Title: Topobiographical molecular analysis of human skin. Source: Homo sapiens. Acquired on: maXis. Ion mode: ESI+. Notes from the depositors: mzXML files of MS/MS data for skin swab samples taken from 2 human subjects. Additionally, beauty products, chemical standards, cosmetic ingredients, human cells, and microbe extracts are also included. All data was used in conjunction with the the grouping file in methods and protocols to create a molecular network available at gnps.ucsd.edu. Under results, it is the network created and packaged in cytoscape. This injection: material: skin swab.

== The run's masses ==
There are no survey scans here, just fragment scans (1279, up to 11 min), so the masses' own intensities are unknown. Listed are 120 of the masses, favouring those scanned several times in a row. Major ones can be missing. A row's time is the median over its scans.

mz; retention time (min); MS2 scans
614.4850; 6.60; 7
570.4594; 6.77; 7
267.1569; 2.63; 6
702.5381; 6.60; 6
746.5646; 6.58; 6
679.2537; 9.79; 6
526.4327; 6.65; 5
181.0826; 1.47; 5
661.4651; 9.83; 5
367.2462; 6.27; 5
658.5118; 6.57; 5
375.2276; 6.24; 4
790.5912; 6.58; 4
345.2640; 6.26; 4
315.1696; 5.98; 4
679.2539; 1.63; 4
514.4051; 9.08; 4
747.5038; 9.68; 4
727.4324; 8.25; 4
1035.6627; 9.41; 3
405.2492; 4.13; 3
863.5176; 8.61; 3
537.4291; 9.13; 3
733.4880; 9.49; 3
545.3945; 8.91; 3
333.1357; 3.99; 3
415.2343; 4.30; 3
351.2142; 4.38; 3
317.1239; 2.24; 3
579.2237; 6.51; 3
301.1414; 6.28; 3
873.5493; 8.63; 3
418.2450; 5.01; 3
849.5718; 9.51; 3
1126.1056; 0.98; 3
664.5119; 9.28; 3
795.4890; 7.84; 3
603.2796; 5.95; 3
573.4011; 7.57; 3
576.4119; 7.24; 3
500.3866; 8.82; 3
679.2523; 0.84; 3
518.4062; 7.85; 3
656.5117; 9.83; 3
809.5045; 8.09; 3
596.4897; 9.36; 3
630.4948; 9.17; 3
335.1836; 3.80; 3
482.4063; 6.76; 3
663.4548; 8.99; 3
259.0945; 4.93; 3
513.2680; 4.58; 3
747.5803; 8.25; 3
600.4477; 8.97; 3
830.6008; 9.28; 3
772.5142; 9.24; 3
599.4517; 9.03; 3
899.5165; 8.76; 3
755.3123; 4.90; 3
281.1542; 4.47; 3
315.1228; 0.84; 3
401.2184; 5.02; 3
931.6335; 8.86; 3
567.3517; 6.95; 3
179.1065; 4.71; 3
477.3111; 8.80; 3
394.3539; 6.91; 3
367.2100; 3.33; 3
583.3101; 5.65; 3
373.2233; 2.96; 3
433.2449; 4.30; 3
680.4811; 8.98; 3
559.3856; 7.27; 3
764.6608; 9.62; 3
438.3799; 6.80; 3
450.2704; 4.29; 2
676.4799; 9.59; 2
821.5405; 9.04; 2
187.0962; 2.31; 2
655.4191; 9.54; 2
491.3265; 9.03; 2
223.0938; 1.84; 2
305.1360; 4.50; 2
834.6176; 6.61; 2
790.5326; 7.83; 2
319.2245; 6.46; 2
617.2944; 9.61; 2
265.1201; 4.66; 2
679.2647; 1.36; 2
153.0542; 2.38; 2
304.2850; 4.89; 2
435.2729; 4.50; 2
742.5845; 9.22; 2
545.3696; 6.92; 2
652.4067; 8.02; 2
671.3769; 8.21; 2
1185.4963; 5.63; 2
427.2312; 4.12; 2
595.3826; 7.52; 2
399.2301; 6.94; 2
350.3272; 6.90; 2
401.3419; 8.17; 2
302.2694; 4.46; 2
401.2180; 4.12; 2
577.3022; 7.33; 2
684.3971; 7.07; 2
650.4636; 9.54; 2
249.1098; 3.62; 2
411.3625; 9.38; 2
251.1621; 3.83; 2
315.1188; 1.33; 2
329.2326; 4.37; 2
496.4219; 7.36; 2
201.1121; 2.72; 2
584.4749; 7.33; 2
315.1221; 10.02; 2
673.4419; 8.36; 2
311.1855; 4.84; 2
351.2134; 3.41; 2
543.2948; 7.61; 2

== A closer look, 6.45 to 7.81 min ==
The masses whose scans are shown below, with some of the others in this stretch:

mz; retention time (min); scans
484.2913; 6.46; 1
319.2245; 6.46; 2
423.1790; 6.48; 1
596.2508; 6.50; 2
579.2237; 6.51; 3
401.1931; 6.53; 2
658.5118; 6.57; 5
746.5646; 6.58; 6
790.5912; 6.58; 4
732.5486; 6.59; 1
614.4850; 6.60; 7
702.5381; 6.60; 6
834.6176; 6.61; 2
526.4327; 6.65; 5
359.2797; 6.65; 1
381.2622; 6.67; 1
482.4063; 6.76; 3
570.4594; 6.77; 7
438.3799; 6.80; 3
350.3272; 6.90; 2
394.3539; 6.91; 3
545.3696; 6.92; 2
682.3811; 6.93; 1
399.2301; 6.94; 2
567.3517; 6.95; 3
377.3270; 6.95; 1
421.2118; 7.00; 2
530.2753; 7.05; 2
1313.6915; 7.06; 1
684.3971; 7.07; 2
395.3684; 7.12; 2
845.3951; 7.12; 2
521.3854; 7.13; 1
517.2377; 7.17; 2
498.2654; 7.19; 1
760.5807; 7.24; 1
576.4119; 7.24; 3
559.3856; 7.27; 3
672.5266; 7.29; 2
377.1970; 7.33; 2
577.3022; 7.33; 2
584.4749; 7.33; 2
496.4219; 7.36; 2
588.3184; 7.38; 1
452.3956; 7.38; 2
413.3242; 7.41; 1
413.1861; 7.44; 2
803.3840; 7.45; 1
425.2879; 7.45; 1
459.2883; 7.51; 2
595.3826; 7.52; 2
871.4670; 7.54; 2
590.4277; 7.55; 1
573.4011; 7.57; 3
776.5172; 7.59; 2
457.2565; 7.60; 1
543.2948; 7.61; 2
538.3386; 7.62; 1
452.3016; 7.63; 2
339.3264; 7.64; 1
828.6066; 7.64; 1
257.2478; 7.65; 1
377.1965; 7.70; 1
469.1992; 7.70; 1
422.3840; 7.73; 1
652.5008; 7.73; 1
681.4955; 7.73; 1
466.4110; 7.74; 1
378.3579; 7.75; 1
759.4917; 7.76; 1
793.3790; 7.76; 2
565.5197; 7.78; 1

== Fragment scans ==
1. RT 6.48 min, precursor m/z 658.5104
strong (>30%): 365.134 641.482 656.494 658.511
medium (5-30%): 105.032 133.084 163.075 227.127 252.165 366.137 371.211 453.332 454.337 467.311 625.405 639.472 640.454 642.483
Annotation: Ion formula C33H72NO11+; adduct and structure open. A better scan would help confirm this.

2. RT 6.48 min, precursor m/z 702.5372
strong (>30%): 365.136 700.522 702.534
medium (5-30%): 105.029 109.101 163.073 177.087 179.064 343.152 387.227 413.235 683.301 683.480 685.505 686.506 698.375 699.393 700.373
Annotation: Ion formula C35H76NO12+; adduct and structure open. A better scan would help confirm this.

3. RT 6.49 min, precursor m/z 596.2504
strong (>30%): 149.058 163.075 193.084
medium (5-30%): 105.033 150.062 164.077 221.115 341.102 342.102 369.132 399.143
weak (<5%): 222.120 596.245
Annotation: Ion C32H38NO10+, likely [M+NH4]+ of C32H34O10; structure open.
Peaks:
105.033 C7H5O+
149.058 C9H9O2+
163.075 C10H11O2+
193.084 C11H13O3+
221.115 C13H17O3+
341.102 C19H17O6+
369.132 C21H21O6+
399.143 C22H23O7+ (loss of C10H15NO3)
596.245 C32H38NO10+ (precursor)

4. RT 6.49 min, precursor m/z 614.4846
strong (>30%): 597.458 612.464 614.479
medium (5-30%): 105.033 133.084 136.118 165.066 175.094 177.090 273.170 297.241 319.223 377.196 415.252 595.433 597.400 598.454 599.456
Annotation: Tentative composition C31H68NO10+. Class: Organooxygen compounds. A better scan would help confirm this.
Peaks:
105.033 C7H5O+
133.084 C6H13O3+
175.094 C8H15O4+
177.090 C11H13O2+
273.170 C14H25O5+
297.241 C18H33O3+
319.223 C20H31O3+
415.252 C18H39O10+ (loss of C13H29N)
597.458 C31H65O10+ (loss of NH3)
598.454 C30H64NO10+ (loss of CH4)
614.479 C31H68NO10+ (precursor)

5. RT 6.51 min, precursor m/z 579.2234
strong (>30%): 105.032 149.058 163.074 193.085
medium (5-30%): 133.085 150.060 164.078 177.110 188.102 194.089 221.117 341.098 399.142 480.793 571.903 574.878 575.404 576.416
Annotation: Comes out with scan 3, and the two masses fit one molecule, C32H34O10, as [M+NH4]+ there and [M+H]+ here. So this ion is probably C32H35O10+.
Peaks:
105.032 C7H5O+
133.085 C6H13O3+
149.058 C9H9O2+
163.074 C10H11O2+
177.110 C8H17O4+
193.085 C11H13O3+
221.117 C13H17O3+
341.098 C19H17O6+
399.142 C22H23O7+ (loss of C10H12O3)

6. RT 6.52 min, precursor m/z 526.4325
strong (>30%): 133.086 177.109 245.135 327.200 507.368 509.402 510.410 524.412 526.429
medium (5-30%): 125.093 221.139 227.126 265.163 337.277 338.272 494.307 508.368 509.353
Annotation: Tentative composition C27H60NO8+. A better scan would help confirm this.

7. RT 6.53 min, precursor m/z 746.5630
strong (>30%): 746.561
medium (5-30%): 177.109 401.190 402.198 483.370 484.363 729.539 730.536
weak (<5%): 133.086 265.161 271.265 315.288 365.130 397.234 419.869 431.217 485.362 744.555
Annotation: Ion formula C37H80NO13+; adduct and structure open. A better scan would help confirm this.

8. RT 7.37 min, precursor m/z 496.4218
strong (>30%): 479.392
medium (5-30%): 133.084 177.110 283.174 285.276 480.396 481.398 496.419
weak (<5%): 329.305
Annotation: [M+NH4]+ of C26H54O7; a weak lead is 3,6,9,12,15,18-Hexaoxadotriacontan-1-ol, CCCCCCCCCCCCCCOCCOCCOCCOCCOCCOCCO or something close to it. Class: Organooxygen compounds.
Peaks:
283.174 C12H27O7+
479.392 C26H55O7+ (loss of NH3)
496.419 C26H58NO7+ (precursor)

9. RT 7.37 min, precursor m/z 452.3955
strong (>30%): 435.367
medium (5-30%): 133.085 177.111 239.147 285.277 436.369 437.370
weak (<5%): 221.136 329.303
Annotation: [M+NH4]+ of C24H50O6; a weak lead is CCCCCCCCCCCCCCOCCOCCOCCOCCOCCO or something close to it. Class: Organooxygen compounds.
Peaks:
239.147 C10H23O6+
435.367 C24H51O6+ (loss of NH3)

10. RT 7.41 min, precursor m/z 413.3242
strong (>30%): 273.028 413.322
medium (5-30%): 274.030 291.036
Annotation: Tentative composition C22H46NaO5+. This ion alone may not settle the call.

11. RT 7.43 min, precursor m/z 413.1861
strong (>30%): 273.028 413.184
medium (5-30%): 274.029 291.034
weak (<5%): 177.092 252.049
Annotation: [M+Na]+ of C22H31O4P; best candidate, uncertain: Isodecyl diphenyl phosphate, CC(C)CCCCCCCOP(=O)(Oc1ccccc1)Oc1ccccc1. Class: Organic phosphoric acids and derivatives.
Peaks:
273.028 C12H11NaO4P+ (loss of C10H20)
413.184 C22H31NaO4P+ (precursor)
Ranked candidates for C22H31O4P [M+Na]+:
Isodecyl diphenyl phosphate, CC(C)CCCCCCCOP(=O)(Oc1ccccc1)Oc1ccccc1 (56%)
decyl diphenyl phosphate, CCCCCCCCCCOP(=O)(Oc1ccccc1)Oc1ccccc1 (10%)
3,7-dimethyloctyl diphenyl phosphate, CC(C)CCCC(C)CCOP(=O)(Oc1ccccc1)Oc1ccccc1 (3%)
something else (31%)

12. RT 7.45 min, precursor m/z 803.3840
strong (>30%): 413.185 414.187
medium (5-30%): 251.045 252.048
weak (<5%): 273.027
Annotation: Elutes with scan 11, and the two masses fit one molecule, C22H31O4P, as [M+Na]+ there and [2M+Na]+ here. So this ion is probably C44H62NaO8P2+.

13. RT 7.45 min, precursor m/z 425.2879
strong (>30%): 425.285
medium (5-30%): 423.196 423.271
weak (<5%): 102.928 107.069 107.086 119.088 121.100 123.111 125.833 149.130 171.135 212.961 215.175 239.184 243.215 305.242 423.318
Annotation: Tentative composition C22H42NaO6+. This ion alone may not settle the call.

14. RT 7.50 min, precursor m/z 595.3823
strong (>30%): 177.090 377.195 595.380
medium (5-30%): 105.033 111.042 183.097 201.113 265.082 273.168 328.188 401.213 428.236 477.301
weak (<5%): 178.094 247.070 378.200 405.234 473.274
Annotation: Ion C31H56NaO9+, likely [M+Na]+ of C31H56O9; structure open. This ion alone may not settle the call.
Peaks:
105.033 C7H5O+
177.090 C11H13O2+
183.097 C8H16NaO3+
201.113 C10H17O4+
377.195 C19H30NaO6+
595.380 C31H56NaO9+ (precursor)

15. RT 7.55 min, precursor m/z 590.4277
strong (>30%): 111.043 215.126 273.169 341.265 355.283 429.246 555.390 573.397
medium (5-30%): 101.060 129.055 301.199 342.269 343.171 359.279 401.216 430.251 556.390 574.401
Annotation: Comes out with scan 14, and the two masses fit one molecule, C31H56O9, as [M+Na]+ there and [M+NH4]+ here. The ion is then C31H60NO9+.
Peaks:
101.060 C5H9O2+
111.043 C6H7O2+
129.055 C6H9O3+
215.126 C11H19O4+
273.169 C14H25O5+
301.199 C16H29O5+
341.265 C20H37O4+
355.283 C21H39O4+
359.279 C20H39O5+
555.390 C31H55O8+ (loss of H2O + NH3)
573.397 C31H57O9+ (loss of NH3)

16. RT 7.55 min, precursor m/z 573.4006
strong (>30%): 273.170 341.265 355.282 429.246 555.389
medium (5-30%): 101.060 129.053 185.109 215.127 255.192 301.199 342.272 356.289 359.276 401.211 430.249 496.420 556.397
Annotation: Elutes with scan 14, and together they fit one molecule, C31H56O9, as [M+Na]+ there and [M+H]+ here. The ion is then C31H57O9+.
Peaks:
101.060 C5H9O2+
129.053 C6H9O3+
215.127 C11H19O4+
255.192 C15H27O3+
273.170 C14H25O5+
301.199 C16H29O5+
341.265 C20H37O4+
355.282 C21H39O4+
359.276 C20H39O5+
401.211 C20H33O8+ (loss of C11H24O)
429.246 C22H37O8+ (loss of C9H20O)
555.389 C31H55O8+ (loss of H2O)

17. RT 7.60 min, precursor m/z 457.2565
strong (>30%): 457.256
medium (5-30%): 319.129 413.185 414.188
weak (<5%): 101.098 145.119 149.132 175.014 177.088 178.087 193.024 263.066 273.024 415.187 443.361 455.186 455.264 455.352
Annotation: Ion formula C25H38NaO6+; adduct and structure open. This ion alone may not settle the call.

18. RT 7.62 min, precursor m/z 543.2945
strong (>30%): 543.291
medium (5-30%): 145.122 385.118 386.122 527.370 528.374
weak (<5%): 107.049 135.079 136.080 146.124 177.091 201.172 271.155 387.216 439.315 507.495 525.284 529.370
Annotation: Tentative composition C29H44NaO8+. This ion alone may not settle the call.

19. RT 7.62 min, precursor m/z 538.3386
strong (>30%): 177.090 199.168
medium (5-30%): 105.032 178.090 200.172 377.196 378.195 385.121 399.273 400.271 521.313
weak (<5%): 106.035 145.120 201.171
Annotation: Ion C29H48NO8+, likely [M+NH4]+ of C29H44O8; structure open.
Peaks:
105.032 C7H5O+
177.090 C11H13O2+
199.168 C12H23O2+
377.196 C21H29O6+ (loss of C8H19NO2)
399.273 C22H39O6+ (loss of C7H9NO2)
400.271 C21H38NO6+ (loss of C8H10O2)
521.313 C29H45O8+ (loss of NH3)

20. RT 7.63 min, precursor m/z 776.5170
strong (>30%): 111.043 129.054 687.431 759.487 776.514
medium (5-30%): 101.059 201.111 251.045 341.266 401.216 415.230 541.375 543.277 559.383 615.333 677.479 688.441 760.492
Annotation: Tentative composition C40H74NO13+. A better scan would help confirm this.
Peaks:
101.059 C5H9O2+
111.043 C6H7O2+
129.054 C6H9O3+
201.111 C10H17O4+
341.266 C20H37O4+
401.216 C20H33O8+
415.230 C21H35O8+
541.375 C30H53O8+
559.383 C30H55O9+
677.479 C36H69O11+ (loss of C4H5NO2)
687.431 C36H63O12+ (loss of C4H11NO)
688.441 C39H62NO9+
759.487 C40H71O13+ (loss of NH3)
776.514 C40H74NO13+ (precursor)

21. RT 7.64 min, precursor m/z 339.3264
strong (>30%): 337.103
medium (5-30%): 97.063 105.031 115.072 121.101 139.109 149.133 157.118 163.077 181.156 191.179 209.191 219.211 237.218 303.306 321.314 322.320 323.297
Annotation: Tentative composition C22H43O2+. Some main peaks are unassigned, so the spectrum may be mixed.

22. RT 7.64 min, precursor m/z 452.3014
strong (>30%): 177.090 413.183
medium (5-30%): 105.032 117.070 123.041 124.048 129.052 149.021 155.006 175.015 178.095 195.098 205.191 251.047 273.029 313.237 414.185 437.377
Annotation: Ion C25H42NO6+, likely [M+NH4]+ of C25H38O6; structure open. Class: Benzene and substituted derivatives. A better scan would help confirm this.
Peaks:
105.032 C7H5O+
117.070 C9H9+
129.052 C6H9O3+
177.090 C11H13O2+
313.237 C18H33O4+ (loss of C7H9NO2)

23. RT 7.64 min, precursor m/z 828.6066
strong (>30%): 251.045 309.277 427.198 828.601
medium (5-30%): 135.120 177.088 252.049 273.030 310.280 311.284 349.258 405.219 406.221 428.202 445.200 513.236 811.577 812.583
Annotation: Tentative composition C42H86NO14+. A better scan would help confirm this.

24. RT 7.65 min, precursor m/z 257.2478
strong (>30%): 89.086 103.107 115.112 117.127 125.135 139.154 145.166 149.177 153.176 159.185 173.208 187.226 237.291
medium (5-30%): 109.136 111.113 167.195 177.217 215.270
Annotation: Tentative composition C16H33O2+. A better scan would help confirm this. Some main peaks are unassigned, so the spectrum may be mixed.

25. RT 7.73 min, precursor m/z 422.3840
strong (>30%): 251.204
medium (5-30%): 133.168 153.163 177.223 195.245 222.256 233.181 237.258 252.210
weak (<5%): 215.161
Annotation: Tentative composition C23H52NO5+. A better scan would help confirm this. Some main peaks are unassigned, so the spectrum may be mixed.

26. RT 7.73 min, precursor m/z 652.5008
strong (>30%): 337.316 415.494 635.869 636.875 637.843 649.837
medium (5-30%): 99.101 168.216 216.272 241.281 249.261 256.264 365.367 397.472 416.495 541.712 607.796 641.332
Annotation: Tentative composition C34H70NO10+. A better scan would help confirm this. Some main peaks are unassigned, so the spectrum may be mixed.

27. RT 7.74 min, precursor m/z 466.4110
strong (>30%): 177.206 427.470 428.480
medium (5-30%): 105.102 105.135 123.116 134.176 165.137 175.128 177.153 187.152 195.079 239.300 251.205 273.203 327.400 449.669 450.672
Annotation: Tentative composition C25H56NO6+. A better scan would help confirm this. Some main peaks are unassigned, so the spectrum may be mixed.

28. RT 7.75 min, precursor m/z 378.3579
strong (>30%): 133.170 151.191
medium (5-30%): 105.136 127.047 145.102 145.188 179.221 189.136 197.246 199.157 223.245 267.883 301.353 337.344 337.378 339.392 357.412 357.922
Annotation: Ion formula C21H48NO4+; adduct and structure open. A better scan would help confirm this. Some main peaks are unassigned, so the spectrum may be mixed.

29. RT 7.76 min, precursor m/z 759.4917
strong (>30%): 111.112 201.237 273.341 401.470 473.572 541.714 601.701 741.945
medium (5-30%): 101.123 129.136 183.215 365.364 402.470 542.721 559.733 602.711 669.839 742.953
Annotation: Tentative composition C40H71O13+. This ion alone may not settle the call. Some main peaks are unassigned, so the spectrum may be mixed.

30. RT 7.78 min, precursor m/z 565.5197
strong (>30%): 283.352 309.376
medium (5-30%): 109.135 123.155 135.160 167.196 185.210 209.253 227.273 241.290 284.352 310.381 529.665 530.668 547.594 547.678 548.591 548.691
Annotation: Tentative composition C36H69O4+. A better scan would help confirm this. Some main peaks are unassigned, so the spectrum may be mixed.

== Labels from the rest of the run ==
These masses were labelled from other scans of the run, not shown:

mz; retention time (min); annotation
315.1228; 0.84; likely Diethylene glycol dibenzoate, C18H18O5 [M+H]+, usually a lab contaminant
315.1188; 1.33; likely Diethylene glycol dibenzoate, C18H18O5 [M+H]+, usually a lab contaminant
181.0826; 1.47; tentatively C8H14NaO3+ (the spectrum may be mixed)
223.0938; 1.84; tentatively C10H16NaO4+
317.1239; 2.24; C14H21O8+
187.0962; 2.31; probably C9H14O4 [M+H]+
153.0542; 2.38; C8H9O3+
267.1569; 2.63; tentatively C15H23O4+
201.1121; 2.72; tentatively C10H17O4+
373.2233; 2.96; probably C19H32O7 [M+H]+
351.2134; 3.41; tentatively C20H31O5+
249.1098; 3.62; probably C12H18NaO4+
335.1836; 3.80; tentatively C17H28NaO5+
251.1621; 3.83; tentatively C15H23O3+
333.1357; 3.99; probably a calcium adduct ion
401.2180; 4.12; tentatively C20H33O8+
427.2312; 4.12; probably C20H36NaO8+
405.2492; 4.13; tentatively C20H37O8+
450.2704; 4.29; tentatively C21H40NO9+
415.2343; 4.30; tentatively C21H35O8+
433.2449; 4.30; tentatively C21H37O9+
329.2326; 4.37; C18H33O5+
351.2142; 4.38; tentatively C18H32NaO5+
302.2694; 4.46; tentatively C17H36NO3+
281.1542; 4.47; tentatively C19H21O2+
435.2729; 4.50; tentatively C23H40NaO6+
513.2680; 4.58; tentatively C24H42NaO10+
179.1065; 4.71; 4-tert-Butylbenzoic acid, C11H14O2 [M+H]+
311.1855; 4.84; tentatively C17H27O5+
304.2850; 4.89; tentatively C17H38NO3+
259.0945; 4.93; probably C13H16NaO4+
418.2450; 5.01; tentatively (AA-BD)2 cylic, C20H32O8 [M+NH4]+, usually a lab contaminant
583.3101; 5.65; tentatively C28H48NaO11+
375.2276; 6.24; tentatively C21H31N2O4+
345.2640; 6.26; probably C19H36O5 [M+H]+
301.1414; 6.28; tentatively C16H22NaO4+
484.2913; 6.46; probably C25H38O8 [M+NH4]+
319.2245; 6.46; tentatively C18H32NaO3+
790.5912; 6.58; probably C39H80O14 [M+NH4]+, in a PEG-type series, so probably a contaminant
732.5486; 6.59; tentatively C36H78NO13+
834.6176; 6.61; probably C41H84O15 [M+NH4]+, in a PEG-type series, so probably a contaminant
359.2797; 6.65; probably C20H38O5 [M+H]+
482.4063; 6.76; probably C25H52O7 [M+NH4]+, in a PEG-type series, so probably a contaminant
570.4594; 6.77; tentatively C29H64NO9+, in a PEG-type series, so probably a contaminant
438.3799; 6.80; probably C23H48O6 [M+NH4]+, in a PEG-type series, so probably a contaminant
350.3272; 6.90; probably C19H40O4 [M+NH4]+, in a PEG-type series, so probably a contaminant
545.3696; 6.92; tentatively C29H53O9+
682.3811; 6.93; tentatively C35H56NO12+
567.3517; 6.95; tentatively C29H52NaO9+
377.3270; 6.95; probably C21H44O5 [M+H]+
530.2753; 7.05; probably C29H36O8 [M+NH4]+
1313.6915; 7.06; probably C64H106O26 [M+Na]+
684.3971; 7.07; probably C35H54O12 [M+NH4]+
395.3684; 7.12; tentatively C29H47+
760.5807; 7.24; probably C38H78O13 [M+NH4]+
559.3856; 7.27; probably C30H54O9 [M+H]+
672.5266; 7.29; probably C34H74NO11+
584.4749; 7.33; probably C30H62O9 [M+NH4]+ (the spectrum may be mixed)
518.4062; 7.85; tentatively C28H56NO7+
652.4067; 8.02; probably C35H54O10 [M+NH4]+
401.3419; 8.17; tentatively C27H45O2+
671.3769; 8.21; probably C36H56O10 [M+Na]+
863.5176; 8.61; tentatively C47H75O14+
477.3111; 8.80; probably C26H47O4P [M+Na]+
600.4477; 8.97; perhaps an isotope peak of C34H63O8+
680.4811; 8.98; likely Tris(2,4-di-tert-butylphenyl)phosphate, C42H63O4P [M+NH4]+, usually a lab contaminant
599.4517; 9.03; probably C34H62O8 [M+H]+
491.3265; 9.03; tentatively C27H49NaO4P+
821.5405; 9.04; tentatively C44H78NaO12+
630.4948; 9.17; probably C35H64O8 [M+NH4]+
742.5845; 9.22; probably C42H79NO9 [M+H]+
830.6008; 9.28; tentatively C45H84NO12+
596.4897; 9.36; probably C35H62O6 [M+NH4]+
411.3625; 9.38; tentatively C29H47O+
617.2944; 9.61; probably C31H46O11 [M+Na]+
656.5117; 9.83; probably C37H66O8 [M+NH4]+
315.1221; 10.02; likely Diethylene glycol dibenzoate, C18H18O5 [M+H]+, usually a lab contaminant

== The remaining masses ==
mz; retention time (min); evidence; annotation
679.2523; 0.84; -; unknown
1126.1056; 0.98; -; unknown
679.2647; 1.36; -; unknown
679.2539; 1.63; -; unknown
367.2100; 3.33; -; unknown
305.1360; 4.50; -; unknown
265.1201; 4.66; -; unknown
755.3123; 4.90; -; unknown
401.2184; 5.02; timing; probably [M+H]+ of the molecule that gives 418.2450 (tentatively (AA-BD)2 cylic), usually a lab contaminant
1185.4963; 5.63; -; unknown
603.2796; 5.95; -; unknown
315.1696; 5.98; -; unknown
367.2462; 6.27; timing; probably [M+Na]+ of the molecule that gives 345.2640 (C19H36O5)
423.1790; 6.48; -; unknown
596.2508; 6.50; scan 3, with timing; probably [M+NH4]+ of the molecule that gives 579.2237 (C32H34O10)
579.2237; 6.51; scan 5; probably C32H34O10 [M+H]+
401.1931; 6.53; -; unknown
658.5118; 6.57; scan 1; probably C33H72NO11+, in a PEG-type series, so probably a contaminant
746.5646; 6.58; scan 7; probably C37H80NO13+, in a PEG-type series, so probably a contaminant
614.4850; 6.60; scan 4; tentatively C31H68NO10+, in a PEG-type series, so probably a contaminant
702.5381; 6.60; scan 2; probably C35H76NO12+, in a PEG-type series, so probably a contaminant
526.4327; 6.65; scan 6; tentatively C27H60NO8+, in a PEG-type series, so probably a contaminant
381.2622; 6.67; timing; probably [M+Na]+ of the molecule that gives 359.2797 (C20H38O5)
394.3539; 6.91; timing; probably [M+NH4]+ of the molecule that gives 377.3270 (C21H44O5)
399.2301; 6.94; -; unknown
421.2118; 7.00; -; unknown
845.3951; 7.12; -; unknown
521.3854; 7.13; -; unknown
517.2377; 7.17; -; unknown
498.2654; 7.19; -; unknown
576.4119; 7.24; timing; probably [M+NH4]+ of the molecule that gives 559.3856 (C30H54O9)
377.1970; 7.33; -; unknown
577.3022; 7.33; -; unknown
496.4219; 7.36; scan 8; tentatively 3,6,9,12,15,18-Hexaoxadotriacontan-1-ol or an isomer, C26H54O7 [M+NH4]+, usually a lab contaminant
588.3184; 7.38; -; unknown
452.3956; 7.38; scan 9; tentatively CCCCCCCCCCCCCCOCCOCCOCCOCCOCCO or an isomer, C24H50O6 [M+NH4]+, usually a lab contaminant
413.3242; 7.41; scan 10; tentatively C22H46NaO5+
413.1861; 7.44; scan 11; tentatively Isodecyl diphenyl phosphate, C22H31O4P [M+Na]+, usually a lab contaminant
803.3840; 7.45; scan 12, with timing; probably [2M+Na]+ of the molecule that gives 413.1861 (tentatively Isodecyl diphenyl phosphate), usually a lab contaminant
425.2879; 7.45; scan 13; tentatively C22H42NaO6+
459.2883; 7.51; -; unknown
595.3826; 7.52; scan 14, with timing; probably [M+Na]+ of the molecule that gives 573.4011 (C31H56O9)
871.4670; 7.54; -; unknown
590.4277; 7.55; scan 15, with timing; probably [M+NH4]+ of the molecule that gives 573.4011 (C31H56O9)
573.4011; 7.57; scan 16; probably C31H56O9 [M+H]+
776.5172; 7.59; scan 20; tentatively C40H74NO13+
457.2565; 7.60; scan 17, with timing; probably [M+Na]+ of the molecule that gives 452.3016 (C25H38O6)
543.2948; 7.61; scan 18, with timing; probably [M+Na]+ of the molecule that gives 538.3386 (C29H44O8)
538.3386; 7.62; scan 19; probably C29H44O8 [M+NH4]+
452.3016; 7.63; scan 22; probably C25H38O6 [M+NH4]+
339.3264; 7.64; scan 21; tentatively C22H43O2+ (the spectrum may be mixed)
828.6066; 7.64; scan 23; tentatively C42H86NO14+
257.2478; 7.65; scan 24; tentatively C16H33O2+ (the spectrum may be mixed)
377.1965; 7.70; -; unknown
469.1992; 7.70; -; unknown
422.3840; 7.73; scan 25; tentatively C23H52NO5+ (the spectrum may be mixed)
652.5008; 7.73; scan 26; tentatively C34H70NO10+ (the spectrum may be mixed)
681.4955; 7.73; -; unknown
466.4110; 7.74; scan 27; tentatively C25H56NO6+ (the spectrum may be mixed)
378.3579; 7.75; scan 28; probably C21H48NO4+ (the spectrum may be mixed)
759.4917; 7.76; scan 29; tentatively C40H71O13+ (the spectrum may be mixed)
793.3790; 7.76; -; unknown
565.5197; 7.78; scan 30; tentatively C36H69O4+ (the spectrum may be mixed)
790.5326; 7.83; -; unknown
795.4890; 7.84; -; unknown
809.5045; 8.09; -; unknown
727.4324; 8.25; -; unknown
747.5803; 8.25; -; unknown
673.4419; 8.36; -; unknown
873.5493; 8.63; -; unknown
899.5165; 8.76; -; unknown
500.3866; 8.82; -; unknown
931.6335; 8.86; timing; probably [2M+Na]+ of the molecule that gives 477.3111 (C26H47O4P)
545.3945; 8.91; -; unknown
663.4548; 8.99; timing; probably [M+H]+ of the molecule that gives 680.4811 (likely Tris(2,4-di-tert-butylphenyl)phosphate), usually a lab contaminant
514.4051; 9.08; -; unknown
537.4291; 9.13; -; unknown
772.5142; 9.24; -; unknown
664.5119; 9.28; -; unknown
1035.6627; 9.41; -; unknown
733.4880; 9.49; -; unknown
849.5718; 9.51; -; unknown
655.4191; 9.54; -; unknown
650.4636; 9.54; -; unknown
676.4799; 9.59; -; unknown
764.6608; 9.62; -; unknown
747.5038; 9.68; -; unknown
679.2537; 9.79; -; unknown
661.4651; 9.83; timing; probably [M+Na]+ of the molecule that gives 656.5117 (C37H66O8)

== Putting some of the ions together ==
- At 5.01 min, 2 masses probably come from one molecule, tentatively (AA-BD)2 cylic (C20H32O8), usually a lab contaminant: 418.2450 [M+NH4]+ and 401.2184 [M+H]+.
- At 6.26 min, 2 masses probably come from one molecule, C19H36O5: 345.2640 [M+H]+ and 367.2462 [M+Na]+.
- At 6.51 min, 2 masses probably come from one molecule, C32H34O10: 579.2237 [M+H]+ and 596.2508 [M+NH4]+.
- At 6.65 min, 2 masses probably come from one molecule, C20H38O5: 359.2797 [M+H]+ and 381.2622 [M+Na]+.
- At 6.95 min, 2 masses probably come from one molecule, C21H44O5: 377.3270 [M+H]+ and 394.3539 [M+NH4]+.
- At 7.27 min, 2 masses probably come from one molecule, C30H54O9: 559.3856 [M+H]+ and 576.4119 [M+NH4]+.
- At 7.44 min, 2 masses probably come from one molecule, tentatively Isodecyl diphenyl phosphate (C22H31O4P), usually a lab contaminant: 413.1861 [M+Na]+ and 803.3840 [2M+Na]+.
- At 7.57 min, 3 masses probably come from one molecule, C31H56O9: 573.4011 [M+H]+, 595.3826 [M+Na]+ and 590.4277 [M+NH4]+.
- At 7.62 min, 2 masses probably come from one molecule, C29H44O8: 538.3386 [M+NH4]+ and 543.2948 [M+Na]+.
- At 7.63 min, 2 masses probably come from one molecule, C25H38O6: 452.3016 [M+NH4]+ and 457.2565 [M+Na]+.
- At 8.80 min, 2 masses probably come from one molecule, C26H47O4P: 477.3111 [M+Na]+ and 931.6335 [2M+Na]+.
- At 8.98 min, 2 masses probably come from one molecule, likely Tris(2,4-di-tert-butylphenyl)phosphate (C42H63O4P), usually a lab contaminant: 680.4811 [M+NH4]+ and 663.4548 [M+H]+.
- At 9.83 min, 2 masses probably come from one molecule, C37H66O8: 656.5117 [M+NH4]+ and 661.4651 [M+Na]+.